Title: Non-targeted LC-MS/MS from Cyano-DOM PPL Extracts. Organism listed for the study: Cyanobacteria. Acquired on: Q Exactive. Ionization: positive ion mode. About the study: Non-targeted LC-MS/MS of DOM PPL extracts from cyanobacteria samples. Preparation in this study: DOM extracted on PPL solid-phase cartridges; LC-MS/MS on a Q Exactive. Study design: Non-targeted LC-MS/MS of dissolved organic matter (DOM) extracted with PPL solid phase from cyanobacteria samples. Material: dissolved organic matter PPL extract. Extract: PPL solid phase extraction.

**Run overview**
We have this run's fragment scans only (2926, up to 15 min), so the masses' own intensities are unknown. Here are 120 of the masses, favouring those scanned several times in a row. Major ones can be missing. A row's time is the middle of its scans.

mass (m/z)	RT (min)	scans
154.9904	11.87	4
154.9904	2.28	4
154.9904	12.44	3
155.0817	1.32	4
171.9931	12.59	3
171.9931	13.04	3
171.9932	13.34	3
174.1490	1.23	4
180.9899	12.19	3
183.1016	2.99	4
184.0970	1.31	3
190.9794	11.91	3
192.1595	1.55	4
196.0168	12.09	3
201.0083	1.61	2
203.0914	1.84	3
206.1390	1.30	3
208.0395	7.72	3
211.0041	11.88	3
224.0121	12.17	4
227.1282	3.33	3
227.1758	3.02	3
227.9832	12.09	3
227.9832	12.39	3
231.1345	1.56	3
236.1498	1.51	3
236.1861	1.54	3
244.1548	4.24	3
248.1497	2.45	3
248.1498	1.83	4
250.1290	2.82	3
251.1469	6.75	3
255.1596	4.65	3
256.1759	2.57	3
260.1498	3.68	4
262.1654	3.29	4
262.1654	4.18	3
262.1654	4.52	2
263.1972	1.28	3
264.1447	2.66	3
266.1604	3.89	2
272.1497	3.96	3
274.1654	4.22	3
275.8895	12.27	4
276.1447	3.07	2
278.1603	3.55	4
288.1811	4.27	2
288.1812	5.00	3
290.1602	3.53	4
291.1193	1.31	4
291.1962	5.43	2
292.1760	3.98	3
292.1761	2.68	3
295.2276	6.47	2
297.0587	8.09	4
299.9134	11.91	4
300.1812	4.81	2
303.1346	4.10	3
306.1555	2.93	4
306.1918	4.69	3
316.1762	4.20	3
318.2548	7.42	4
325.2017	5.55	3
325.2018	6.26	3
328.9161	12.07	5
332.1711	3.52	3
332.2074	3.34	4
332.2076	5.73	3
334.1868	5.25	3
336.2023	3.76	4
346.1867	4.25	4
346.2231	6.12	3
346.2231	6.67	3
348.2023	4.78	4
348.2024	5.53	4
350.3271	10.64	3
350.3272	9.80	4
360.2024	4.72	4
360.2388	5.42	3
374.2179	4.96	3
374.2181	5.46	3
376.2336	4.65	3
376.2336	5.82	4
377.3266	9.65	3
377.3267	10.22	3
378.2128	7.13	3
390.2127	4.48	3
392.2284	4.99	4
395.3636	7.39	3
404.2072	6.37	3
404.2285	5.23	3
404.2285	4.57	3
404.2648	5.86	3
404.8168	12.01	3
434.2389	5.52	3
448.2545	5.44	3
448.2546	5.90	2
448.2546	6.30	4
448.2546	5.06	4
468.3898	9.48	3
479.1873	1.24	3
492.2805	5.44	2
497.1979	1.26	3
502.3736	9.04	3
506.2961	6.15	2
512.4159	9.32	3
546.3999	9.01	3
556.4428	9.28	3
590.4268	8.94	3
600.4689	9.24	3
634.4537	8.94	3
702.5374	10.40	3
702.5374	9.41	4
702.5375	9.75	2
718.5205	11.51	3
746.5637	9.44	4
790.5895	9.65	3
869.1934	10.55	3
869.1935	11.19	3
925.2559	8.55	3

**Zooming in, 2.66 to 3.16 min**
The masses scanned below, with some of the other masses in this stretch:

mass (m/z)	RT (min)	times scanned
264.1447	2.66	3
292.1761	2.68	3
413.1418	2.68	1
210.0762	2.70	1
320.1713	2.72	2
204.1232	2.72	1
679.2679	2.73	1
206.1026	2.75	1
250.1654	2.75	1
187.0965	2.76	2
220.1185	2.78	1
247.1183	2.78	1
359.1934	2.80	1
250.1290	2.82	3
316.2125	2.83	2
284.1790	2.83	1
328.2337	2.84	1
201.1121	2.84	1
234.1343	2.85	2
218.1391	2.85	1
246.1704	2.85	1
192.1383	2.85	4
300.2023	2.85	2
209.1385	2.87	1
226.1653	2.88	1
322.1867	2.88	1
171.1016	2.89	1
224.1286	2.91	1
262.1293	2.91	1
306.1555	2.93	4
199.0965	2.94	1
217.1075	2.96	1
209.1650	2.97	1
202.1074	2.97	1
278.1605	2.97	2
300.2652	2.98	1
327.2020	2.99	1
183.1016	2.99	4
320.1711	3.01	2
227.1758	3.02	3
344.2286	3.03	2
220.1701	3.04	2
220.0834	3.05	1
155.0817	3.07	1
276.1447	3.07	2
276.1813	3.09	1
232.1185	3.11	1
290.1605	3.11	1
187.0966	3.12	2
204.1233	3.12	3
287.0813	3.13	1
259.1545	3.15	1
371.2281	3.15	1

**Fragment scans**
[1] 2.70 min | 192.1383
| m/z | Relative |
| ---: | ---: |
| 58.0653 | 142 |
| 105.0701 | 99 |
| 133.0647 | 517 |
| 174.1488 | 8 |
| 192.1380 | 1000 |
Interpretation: Composition C12H18NO+; not identified further. Confidence 0.91.
Assigned peaks: 58.0653 = C3H8N+ | 105.0701 = C8H9+ | 133.0647 = C9H9O+ | 192.1380 = precursor

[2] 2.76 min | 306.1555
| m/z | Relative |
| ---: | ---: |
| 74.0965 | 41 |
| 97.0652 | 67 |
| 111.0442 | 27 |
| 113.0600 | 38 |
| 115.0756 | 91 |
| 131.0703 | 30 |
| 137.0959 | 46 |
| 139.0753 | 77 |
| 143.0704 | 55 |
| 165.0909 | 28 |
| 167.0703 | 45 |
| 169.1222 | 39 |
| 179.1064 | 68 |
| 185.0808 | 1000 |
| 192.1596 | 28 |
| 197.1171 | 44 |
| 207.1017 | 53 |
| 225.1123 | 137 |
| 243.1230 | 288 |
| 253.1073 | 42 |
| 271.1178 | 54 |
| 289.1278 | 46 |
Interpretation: Ion C13H24NO7+, likely [M+NH4]+ of C13H20O7; structure open. Confidence 0.84.
Assigned peaks: 97.0652 = C6H9O+ | 115.0756 = C6H11O2+ | 137.0959 = C9H13O+ | 139.0753 = C8H11O2+ | 143.0704 = C7H11O3+ | 167.0703 = C9H11O3+ | 179.1064 = C11H15O2+ | 185.0808 = C9H13O4+ | 197.1171 = C11H17O3+ | 207.1017 = C12H15O3+ | 225.1123 = C12H17O4+ | 243.1230 = C12H19O5+ | 253.1073 = C13H17O5+ | 271.1178 = C13H19O6+ | 289.1278 = C13H21O7+

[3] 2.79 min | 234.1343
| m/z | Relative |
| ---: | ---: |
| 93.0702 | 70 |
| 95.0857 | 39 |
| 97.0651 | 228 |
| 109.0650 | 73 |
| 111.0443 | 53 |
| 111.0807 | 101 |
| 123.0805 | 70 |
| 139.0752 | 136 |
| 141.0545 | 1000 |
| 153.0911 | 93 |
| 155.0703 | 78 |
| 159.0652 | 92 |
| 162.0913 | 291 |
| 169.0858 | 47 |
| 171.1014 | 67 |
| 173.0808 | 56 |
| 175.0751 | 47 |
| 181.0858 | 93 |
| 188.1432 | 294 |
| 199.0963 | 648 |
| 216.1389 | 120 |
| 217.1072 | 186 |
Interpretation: Composition C10H20NO5+; not identified further. Confidence 1.00.
Assigned peaks: 93.0702 = C7H9+ | 97.0651 = C6H9O+ | 109.0650 = C7H9O+ | 111.0443 = C6H7O2+ | 111.0807 = C7H11O+ | 139.0752 = C8H11O2+ | 141.0545 = C7H9O3+ | 153.0911 = C9H13O2+ | 155.0703 = C8H11O3+ | 159.0652 = C7H11O4+ | 162.0913 = C10H12NO+ | 169.0858 = C9H13O3+ | 171.1014 = C9H15O3+ | 173.0808 = C8H13O4+ | 181.0858 = C10H13O3+ | 199.0963 = C10H15O4+ | 217.1072 = C10H17O5+

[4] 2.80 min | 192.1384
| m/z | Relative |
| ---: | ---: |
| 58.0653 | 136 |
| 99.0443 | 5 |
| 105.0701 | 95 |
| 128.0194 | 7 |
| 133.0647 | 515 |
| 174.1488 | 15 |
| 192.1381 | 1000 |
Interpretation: Composition C12H18NO+; not identified further. Confidence 0.91.
Assigned peaks: 58.0653 = C3H8N+ | 105.0701 = C8H9+ | 133.0647 = C9H9O+ | 192.1381 = precursor

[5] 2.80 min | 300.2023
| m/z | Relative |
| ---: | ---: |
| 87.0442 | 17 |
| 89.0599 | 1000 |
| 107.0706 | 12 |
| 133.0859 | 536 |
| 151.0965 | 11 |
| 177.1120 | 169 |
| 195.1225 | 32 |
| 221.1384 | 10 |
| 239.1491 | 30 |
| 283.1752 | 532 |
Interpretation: Best structure, with high confidence: Hexaethylene glycol, OCCOCCOCCOCCOCCOCCO (C12H26O7, [M+NH4]+). Confidence 0.95. Class: Organooxygen compounds.
Assigned peaks: 89.0599 = C4H9O2+ from *CCOCCO | 133.0859 = C6H13O3+ from *CCOCCOCCO | 283.1752 = C12H27O7+
Candidates for C12H26O7 [M+NH4]+, with the chance of each: Hexaethylene glycol, OCCOCCOCCOCCOCCOCCO 0.95 | other 0.05

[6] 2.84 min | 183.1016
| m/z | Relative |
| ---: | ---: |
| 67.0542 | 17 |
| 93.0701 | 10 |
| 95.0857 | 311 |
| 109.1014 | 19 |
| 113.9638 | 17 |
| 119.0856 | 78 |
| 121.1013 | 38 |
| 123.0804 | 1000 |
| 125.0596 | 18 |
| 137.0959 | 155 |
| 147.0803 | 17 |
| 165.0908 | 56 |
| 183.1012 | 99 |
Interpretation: Composition C10H15O3+; not identified further. Confidence 1.00.
Assigned peaks: 95.0857 = C7H11+ | 119.0856 = C9H11+ | 137.0959 = C9H13O+ | 165.0908 = C10H13O2+ | 183.1012 = precursor

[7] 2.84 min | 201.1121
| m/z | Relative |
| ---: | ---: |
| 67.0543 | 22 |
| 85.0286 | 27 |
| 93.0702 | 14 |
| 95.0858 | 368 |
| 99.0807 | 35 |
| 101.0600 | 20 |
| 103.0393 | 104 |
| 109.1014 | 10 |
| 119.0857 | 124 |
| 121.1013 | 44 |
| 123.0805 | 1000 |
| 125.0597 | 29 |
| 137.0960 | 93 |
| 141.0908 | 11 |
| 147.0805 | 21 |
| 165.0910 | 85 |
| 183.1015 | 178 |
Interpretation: Composition C10H17O4+; not identified further. Confidence 0.99.
Assigned peaks: 95.0858 = C7H11+ | 103.0393 = C4H7O3+ | 119.0857 = C9H11+ | 121.1013 = C9H13+ | 137.0960 = C9H13O+ | 165.0910 = C10H13O2+ | 183.1015 = C10H15O3+

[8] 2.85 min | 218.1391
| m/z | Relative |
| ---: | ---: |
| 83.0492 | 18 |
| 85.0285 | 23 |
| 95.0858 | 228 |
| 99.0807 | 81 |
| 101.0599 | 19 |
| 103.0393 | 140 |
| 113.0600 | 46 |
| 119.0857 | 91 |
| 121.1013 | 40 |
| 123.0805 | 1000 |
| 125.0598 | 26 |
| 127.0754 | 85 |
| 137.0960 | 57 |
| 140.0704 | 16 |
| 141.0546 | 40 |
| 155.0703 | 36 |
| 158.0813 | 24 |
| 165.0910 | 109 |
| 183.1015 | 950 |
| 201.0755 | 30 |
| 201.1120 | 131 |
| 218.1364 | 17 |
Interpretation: Composition C10H20NO4+; not identified further. Confidence 1.00.
Assigned peaks: 95.0858 = C7H11+ | 99.0807 = C6H11O+ | 103.0393 = C4H7O3+ | 113.0600 = C6H9O2+ | 119.0857 = C9H11+ | 127.0754 = C7H11O2+ | 137.0960 = C9H13O+ | 141.0546 = C7H9O3+ | 165.0910 = C10H13O2+ | 183.1015 = C10H15O3+ | 201.1120 = C10H17O4+ | 218.1364 = precursor

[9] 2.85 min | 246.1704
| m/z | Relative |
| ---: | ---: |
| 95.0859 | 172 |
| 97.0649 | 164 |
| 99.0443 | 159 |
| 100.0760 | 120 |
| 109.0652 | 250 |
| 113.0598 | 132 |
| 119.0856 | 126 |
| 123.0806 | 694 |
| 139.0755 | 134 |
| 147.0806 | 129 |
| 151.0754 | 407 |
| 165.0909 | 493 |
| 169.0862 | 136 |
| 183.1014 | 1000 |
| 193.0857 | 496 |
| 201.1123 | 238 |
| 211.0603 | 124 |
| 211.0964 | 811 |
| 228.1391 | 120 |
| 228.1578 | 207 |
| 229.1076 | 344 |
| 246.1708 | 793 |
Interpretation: Composition C12H24NO4+; not identified further. Confidence 0.97.
Assigned peaks: 95.0859 = C7H11+ | 97.0649 = C6H9O+ | 99.0443 = C5H7O2+ | 109.0652 = C7H9O+ | 113.0598 = C6H9O2+ | 119.0856 = C9H11+ | 147.0806 = C10H11O+ | 151.0754 = C9H11O2+ | 165.0909 = C10H13O2+ | 169.0862 = C9H13O3+ | 183.1014 = C10H15O3+ | 201.1123 = C10H17O4+ | 246.1708 = precursor

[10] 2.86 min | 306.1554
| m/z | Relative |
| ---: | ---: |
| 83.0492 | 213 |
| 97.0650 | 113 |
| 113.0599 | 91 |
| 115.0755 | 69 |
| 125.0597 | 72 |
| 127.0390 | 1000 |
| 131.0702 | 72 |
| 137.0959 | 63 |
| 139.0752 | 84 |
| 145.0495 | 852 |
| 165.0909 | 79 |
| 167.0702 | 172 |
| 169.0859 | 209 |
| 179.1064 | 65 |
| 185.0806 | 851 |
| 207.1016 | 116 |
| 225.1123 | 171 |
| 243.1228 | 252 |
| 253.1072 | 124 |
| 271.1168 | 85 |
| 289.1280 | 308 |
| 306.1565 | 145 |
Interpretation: Ion C13H24NO7+, likely [M+NH4]+ of C13H20O7; structure open. Confidence 0.94.
Assigned peaks: 83.0492 = C5H7O+ | 97.0650 = C6H9O+ | 113.0599 = C6H9O2+ | 115.0755 = C6H11O2+ | 125.0597 = C7H9O2+ | 127.0390 = C6H7O3+ | 131.0702 = C6H11O3+ | 137.0959 = C9H13O+ | 139.0752 = C8H11O2+ | 145.0495 = C6H9O4+ | 165.0909 = C10H13O2+ | 167.0702 = C9H11O3+ | 169.0859 = C9H13O3+ | 179.1064 = C11H15O2+ | 185.0806 = C9H13O4+ | 207.1016 = C12H15O3+ | 225.1123 = C12H17O4+ | 243.1228 = C12H19O5+ | 253.1072 = C13H17O5+ | 271.1168 = C13H19O6+ | 289.1280 = C13H21O7+ | 306.1565 = precursor

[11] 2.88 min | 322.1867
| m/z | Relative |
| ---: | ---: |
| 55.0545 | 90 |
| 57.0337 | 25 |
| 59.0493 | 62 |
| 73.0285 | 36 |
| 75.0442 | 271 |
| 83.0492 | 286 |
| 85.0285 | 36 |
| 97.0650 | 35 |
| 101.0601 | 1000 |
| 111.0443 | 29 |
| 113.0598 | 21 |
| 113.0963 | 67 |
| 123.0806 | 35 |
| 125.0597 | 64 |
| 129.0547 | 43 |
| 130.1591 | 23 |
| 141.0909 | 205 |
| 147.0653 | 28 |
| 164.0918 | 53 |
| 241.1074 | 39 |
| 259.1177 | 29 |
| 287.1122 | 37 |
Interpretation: Ion C14H28NO7+, likely [M+NH4]+ of C14H24O7; structure open. Confidence 0.97.
Assigned peaks: 55.0545 = C4H7+ | 59.0493 = C3H7O+ | 75.0442 = C3H7O2+ | 83.0492 = C5H7O+ | 101.0601 = C5H9O2+ | 113.0963 = C7H13O+ | 125.0597 = C7H9O2+ | 129.0547 = C6H9O3+ | 141.0909 = C8H13O2+ | 164.0918 = C6H14NO4+

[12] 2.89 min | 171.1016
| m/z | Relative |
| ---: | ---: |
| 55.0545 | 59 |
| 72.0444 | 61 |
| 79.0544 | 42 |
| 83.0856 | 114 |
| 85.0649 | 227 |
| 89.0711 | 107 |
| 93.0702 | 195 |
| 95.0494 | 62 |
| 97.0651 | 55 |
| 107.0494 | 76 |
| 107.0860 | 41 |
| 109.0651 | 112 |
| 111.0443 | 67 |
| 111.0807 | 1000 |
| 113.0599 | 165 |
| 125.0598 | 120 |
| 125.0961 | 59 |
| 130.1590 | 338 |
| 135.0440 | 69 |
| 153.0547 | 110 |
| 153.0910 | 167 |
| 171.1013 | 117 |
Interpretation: Composition C9H15O3+; not identified further. Confidence 1.00.
Assigned peaks: 55.0545 = C4H7+ | 79.0544 = C6H7+ | 83.0856 = C6H11+ | 85.0649 = C5H9O+ | 93.0702 = C7H9+ | 95.0494 = C6H7O+ | 97.0651 = C6H9O+ | 107.0494 = C7H7O+ | 107.0860 = C8H11+ | 109.0651 = C7H9O+ | 111.0443 = C6H7O2+ | 111.0807 = C7H11O+ | 113.0599 = C6H9O2+ | 125.0598 = C7H9O2+ | 125.0961 = C8H13O+ | 153.0910 = C9H13O2+ | 171.1013 = precursor

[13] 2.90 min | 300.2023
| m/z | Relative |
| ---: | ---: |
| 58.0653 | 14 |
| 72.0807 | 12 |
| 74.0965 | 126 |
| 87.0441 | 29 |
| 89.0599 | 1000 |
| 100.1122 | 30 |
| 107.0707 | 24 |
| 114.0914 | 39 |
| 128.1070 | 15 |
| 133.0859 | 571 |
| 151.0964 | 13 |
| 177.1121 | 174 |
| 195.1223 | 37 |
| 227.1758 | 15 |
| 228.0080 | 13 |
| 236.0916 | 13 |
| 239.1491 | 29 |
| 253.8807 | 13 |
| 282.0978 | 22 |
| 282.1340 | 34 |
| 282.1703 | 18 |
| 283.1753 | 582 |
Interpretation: Best structure, with high confidence: Hexaethylene glycol, OCCOCCOCCOCCOCCOCCO (C12H26O7, [M+NH4]+). Confidence 0.94. Class: Organooxygen compounds.
Assigned peaks: 89.0599 = C4H9O2+ from *CCOCCO | 133.0859 = C6H13O3+ from *CCOCCOCCO | 283.1753 = C12H27O7+
Candidates for C12H26O7 [M+NH4]+, with the chance of each: Hexaethylene glycol, OCCOCCOCCOCCOCCOCCO 0.94 | other 0.06

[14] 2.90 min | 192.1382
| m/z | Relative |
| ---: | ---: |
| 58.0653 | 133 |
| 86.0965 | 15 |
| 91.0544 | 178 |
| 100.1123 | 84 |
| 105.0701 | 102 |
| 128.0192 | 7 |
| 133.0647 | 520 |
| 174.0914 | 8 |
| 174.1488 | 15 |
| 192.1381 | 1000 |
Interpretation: Composition C12H18NO+; not identified further. Confidence 0.91.
Assigned peaks: 58.0653 = C3H8N+ | 91.0544 = C7H7+ | 100.1123 = C6H14N+ | 105.0701 = C8H9+ | 133.0647 = C9H9O+ | 192.1381 = precursor

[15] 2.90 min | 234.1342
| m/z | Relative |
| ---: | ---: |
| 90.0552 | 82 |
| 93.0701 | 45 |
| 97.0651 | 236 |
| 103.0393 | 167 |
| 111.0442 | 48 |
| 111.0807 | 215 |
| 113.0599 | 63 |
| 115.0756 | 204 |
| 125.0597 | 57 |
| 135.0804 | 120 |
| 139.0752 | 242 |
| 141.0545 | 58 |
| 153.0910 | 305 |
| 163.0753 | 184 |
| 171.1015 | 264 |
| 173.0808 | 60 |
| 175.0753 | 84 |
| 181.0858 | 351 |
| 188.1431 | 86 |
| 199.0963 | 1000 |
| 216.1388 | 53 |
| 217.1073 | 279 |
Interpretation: Ion C10H20NO5+, likely [M+NH4]+ of C10H16O5; structure open. Confidence 0.93.
Assigned peaks: 93.0701 = C7H9+ | 97.0651 = C6H9O+ | 103.0393 = C4H7O3+ | 111.0442 = C6H7O2+ | 111.0807 = C7H11O+ | 113.0599 = C6H9O2+ | 115.0756 = C6H11O2+ | 125.0597 = C7H9O2+ | 135.0804 = C9H11O+ | 139.0752 = C8H11O2+ | 141.0545 = C7H9O3+ | 153.0910 = C9H13O2+ | 163.0753 = C10H11O2+ | 171.1015 = C9H15O3+ | 173.0808 = C8H13O4+ | 181.0858 = C10H13O3+ | 199.0963 = C10H15O4+ | 217.1073 = C10H17O5+

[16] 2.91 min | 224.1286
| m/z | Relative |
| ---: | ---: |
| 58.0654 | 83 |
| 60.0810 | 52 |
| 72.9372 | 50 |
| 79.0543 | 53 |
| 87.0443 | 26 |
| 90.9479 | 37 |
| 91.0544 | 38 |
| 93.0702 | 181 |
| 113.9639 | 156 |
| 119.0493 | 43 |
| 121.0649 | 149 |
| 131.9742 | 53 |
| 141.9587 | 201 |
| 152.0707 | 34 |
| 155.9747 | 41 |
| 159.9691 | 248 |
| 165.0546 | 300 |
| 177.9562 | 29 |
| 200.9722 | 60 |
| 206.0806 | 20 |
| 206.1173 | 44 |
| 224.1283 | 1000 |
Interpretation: Composition C12H18NO3+; not identified further. Confidence 1.00.
Assigned peaks: 58.0654 = C3H8N+ | 60.0810 = C3H10N+ | 79.0543 = C6H7+ | 87.0443 = C4H7O2+ | 91.0544 = C7H7+ | 93.0702 = C7H9+ | 119.0493 = C8H7O+ | 121.0649 = C8H9O+ | 152.0707 = C8H10NO2+ | 165.0546 = C9H9O3+ | 206.1173 = C12H16NO2+ | 224.1283 = precursor

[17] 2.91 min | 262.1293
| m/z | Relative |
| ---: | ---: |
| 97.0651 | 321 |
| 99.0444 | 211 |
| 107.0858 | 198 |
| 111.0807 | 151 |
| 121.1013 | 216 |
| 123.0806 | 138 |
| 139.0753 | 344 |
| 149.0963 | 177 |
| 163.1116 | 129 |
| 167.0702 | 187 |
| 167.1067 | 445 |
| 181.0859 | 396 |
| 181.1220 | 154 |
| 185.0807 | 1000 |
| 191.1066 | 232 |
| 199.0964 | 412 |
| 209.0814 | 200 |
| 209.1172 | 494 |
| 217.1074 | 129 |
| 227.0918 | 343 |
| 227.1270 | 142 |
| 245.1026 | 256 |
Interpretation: Ion C11H20NO6+, likely [M+NH4]+ of C11H16O6; structure open. Confidence 0.95.
Assigned peaks: 97.0651 = C6H9O+ | 99.0444 = C5H7O2+ | 107.0858 = C8H11+ | 111.0807 = C7H11O+ | 121.1013 = C9H13+ | 139.0753 = C8H11O2+ | 149.0963 = C10H13O+ | 167.0702 = C9H11O3+ | 167.1067 = C10H15O2+ | 181.0859 = C10H13O3+ | 185.0807 = C9H13O4+ | 199.0964 = C10H15O4+ | 209.0814 = C11H13O4+ | 217.1074 = C10H17O5+ | 227.0918 = C11H15O5+ | 245.1026 = C11H17O6+

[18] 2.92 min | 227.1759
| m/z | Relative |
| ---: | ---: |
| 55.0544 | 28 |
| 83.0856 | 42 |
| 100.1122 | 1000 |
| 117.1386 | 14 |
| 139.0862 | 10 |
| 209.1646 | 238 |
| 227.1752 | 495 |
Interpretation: Composition C12H23N2O2+; not identified further. Confidence 1.00.
Assigned peaks: 83.0856 = C6H11+ | 100.1122 = C6H14N+ | 209.1646 = C12H21N2O+ | 227.1752 = precursor

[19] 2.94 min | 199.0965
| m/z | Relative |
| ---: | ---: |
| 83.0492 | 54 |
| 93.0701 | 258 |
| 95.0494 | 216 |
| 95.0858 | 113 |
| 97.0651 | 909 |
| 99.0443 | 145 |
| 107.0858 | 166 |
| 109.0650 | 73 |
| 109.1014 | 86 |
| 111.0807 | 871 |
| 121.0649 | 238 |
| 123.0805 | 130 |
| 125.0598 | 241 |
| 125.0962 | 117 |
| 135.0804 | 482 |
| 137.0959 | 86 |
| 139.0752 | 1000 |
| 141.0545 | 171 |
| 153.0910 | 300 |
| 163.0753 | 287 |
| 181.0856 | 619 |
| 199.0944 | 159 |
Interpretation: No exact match. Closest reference: Hydroxyphenyllactic acid, O=C(O)C(O)Cc1ccc(O)cc1 ([M+H]+ 183.0652), shifted by +16.0313 (+CH4). 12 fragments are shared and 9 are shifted. Likely C10H14O4, observed as [M+H]+. Treat the relationship as a lead only.
Assigned peaks: 93.0701 = C7H9+ | 95.0494 = C6H7O+ | 95.0858 = C7H11+ | 97.0651 = C6H9O+ | 107.0858 = C8H11+ | 109.0650 = C7H9O+ | 109.1014 = C8H13+ | 111.0807 = C7H11O+ | 121.0649 = C8H9O+ | 125.0962 = C8H13O+ | 135.0804 = C9H11O+ | 137.0959 = C9H13O+ | 139.0752 = C8H11O2+ | 153.0910 = C9H13O2+ | 163.0753 = C10H11O2+ | 181.0856 = C10H13O3+ | 199.0944 = precursor

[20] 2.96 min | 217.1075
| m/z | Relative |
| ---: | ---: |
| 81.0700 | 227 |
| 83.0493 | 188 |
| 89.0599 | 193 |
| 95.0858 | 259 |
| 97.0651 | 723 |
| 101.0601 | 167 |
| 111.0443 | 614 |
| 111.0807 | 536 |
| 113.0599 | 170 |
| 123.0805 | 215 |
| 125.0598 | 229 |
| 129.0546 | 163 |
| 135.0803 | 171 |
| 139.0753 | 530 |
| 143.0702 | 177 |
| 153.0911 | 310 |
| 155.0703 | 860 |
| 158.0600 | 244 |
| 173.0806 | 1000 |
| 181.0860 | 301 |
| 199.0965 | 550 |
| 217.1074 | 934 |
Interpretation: Composition C10H17O5+; not identified further. Confidence 0.98.
Assigned peaks: 81.0700 = C6H9+ | 83.0493 = C5H7O+ | 89.0599 = C4H9O2+ | 95.0858 = C7H11+ | 97.0651 = C6H9O+ | 101.0601 = C5H9O2+ | 111.0443 = C6H7O2+ | 111.0807 = C7H11O+ | 113.0599 = C6H9O2+ | 125.0598 = C7H9O2+ | 129.0546 = C6H9O3+ | 135.0803 = C9H11O+ | 139.0753 = C8H11O2+ | 143.0702 = C7H11O3+ | 153.0911 = C9H13O2+ | 155.0703 = C8H11O3+ | 173.0806 = C8H13O4+ | 181.0860 = C10H13O3+ | 199.0965 = C10H15O4+ | 217.1074 = precursor

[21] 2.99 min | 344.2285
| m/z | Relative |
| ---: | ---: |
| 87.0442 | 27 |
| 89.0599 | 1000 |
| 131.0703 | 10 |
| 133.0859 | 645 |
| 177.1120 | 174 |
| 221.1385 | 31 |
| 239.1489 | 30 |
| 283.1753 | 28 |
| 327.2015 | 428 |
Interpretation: Best structure, with high confidence: heptaethylene glycol, OCCOCCOCCOCCOCCOCCOCCO (C14H30O8, [M+NH4]+). Confidence 0.96. Class: Organooxygen compounds.
Assigned peaks: 89.0599 = C4H9O2+ from *CCOCCO | 133.0859 = C6H13O3+ from *CCOCCOCCO | 177.1120 = C8H17O4+ from *CCOCCOCCOCCO | 327.2015 = C14H31O8+
Candidates for C14H30O8 [M+NH4]+, with the chance of each: heptaethylene glycol, OCCOCCOCCOCCOCCOCCOCCO 0.96 | other 0.04

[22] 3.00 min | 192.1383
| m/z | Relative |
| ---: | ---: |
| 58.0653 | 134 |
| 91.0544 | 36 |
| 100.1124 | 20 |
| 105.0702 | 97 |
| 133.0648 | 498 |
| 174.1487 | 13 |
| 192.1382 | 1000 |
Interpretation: Composition C12H18NO+; not identified further. Confidence 0.91.
Assigned peaks: 58.0653 = C3H8N+ | 91.0544 = C7H7+ | 105.0702 = C8H9+ | 133.0648 = C9H9O+ | 192.1382 = precursor

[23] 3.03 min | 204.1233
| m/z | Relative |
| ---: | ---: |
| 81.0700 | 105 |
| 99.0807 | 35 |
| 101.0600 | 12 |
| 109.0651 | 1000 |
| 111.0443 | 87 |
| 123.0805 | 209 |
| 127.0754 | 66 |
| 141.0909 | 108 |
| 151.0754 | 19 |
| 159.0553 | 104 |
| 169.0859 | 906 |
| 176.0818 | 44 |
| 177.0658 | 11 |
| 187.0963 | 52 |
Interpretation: Composition C9H18NO4+; not identified further. Confidence 1.00. Class: Lactones.
Assigned peaks: 81.0700 = C6H9+ | 109.0651 = C7H9O+ | 111.0443 = C6H7O2+ | 127.0754 = C7H11O2+ | 141.0909 = C8H13O2+ | 169.0859 = C9H13O3+ | 187.0963 = C9H15O4+

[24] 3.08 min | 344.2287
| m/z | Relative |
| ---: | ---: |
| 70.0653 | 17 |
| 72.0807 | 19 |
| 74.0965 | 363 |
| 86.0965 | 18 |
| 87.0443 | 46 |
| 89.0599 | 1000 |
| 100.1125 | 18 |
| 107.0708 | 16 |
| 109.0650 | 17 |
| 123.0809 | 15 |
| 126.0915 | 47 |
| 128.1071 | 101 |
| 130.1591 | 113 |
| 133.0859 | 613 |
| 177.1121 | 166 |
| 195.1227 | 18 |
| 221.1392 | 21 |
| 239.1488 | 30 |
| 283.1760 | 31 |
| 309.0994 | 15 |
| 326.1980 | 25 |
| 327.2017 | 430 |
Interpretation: Composition C14H34NO8+; not identified further. Confidence 1.00. Class: Organooxygen compounds.
Assigned peaks: 87.0443 = C4H7O2+ | 89.0599 = C4H9O2+ | 133.0859 = C6H13O3+ | 177.1121 = C8H17O4+ | 327.2017 = C14H31O8+

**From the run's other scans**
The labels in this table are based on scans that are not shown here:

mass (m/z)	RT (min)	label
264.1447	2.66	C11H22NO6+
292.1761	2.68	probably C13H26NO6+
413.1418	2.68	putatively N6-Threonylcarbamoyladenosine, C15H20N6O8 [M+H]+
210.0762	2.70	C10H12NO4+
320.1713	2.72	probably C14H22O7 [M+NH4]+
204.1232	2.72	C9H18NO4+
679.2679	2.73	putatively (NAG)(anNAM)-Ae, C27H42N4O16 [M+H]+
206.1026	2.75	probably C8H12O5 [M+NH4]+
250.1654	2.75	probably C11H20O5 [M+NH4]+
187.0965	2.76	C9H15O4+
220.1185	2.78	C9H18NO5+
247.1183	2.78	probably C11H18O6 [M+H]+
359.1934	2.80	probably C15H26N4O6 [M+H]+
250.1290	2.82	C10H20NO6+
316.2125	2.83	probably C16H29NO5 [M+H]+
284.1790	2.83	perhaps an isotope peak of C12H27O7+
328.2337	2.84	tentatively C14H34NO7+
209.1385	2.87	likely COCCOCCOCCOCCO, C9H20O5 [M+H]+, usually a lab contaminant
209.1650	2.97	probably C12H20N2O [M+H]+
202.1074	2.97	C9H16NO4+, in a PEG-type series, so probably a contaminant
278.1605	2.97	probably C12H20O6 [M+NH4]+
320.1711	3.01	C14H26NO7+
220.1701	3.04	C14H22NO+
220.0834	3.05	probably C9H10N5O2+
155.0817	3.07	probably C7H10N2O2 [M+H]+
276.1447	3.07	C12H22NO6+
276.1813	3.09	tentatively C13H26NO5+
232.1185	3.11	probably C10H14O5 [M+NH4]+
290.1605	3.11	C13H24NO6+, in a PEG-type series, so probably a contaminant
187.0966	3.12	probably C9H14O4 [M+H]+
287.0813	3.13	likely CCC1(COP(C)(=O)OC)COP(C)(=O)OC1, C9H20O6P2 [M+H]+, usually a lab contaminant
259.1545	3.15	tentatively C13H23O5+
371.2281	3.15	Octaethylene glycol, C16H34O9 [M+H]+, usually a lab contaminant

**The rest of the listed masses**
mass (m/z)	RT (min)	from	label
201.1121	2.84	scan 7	C10H17O4+
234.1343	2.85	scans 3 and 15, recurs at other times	probably C10H16O5 [M+NH4]+ (perhaps background, or a peak's tail)
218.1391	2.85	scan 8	C10H20NO4+
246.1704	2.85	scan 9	C12H24NO4+
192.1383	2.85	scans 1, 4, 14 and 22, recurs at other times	C12H18NO+ (perhaps background, or a peak's tail)
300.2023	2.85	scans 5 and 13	Hexaethylene glycol, C12H26O7 [M+NH4]+, usually a lab contaminant
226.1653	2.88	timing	probably [M+NH4]+ of the molecule that gives 209.1385 (likely COCCOCCOCCOCCO), usually a lab contaminant
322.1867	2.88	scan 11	probably C14H24O7 [M+NH4]+
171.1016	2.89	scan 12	C9H15O3+
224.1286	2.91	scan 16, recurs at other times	C12H18NO3+ (perhaps background, or a peak's tail)
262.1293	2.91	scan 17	probably C11H16O6 [M+NH4]+
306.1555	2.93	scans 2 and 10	probably C13H20O7 [M+NH4]+
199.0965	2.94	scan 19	probably C10H14O4 [M+H]+
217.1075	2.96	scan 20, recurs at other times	C10H17O5+ (perhaps background, or a peak's tail)
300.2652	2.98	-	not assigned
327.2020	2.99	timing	probably [M+H]+ of the molecule that gives 344.2286 (heptaethylene glycol), usually a lab contaminant
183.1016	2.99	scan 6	C10H15O3+
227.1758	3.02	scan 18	C12H23N2O2+
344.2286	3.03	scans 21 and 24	heptaethylene glycol, C14H30O8 [M+NH4]+, usually a lab contaminant
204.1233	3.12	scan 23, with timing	probably [M+NH4]+ of the molecule that gives 187.0966 (C9H14O4)

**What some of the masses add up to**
- At 2.87 min, 2 masses probably come from one molecule, likely COCCOCCOCCOCCO (C9H20O5), usually a lab contaminant: 209.1385 [M+H]+ and 226.1653 [M+NH4]+.
- At 3.03 min, 2 masses probably come from one molecule, heptaethylene glycol (C14H30O8), usually a lab contaminant: 344.2286 [M+NH4]+ and 327.2020 [M+H]+.
- At 3.12 min, 2 masses probably come from one molecule, C9H14O4: 187.0966 [M+H]+ and 204.1233 [M+NH4]+.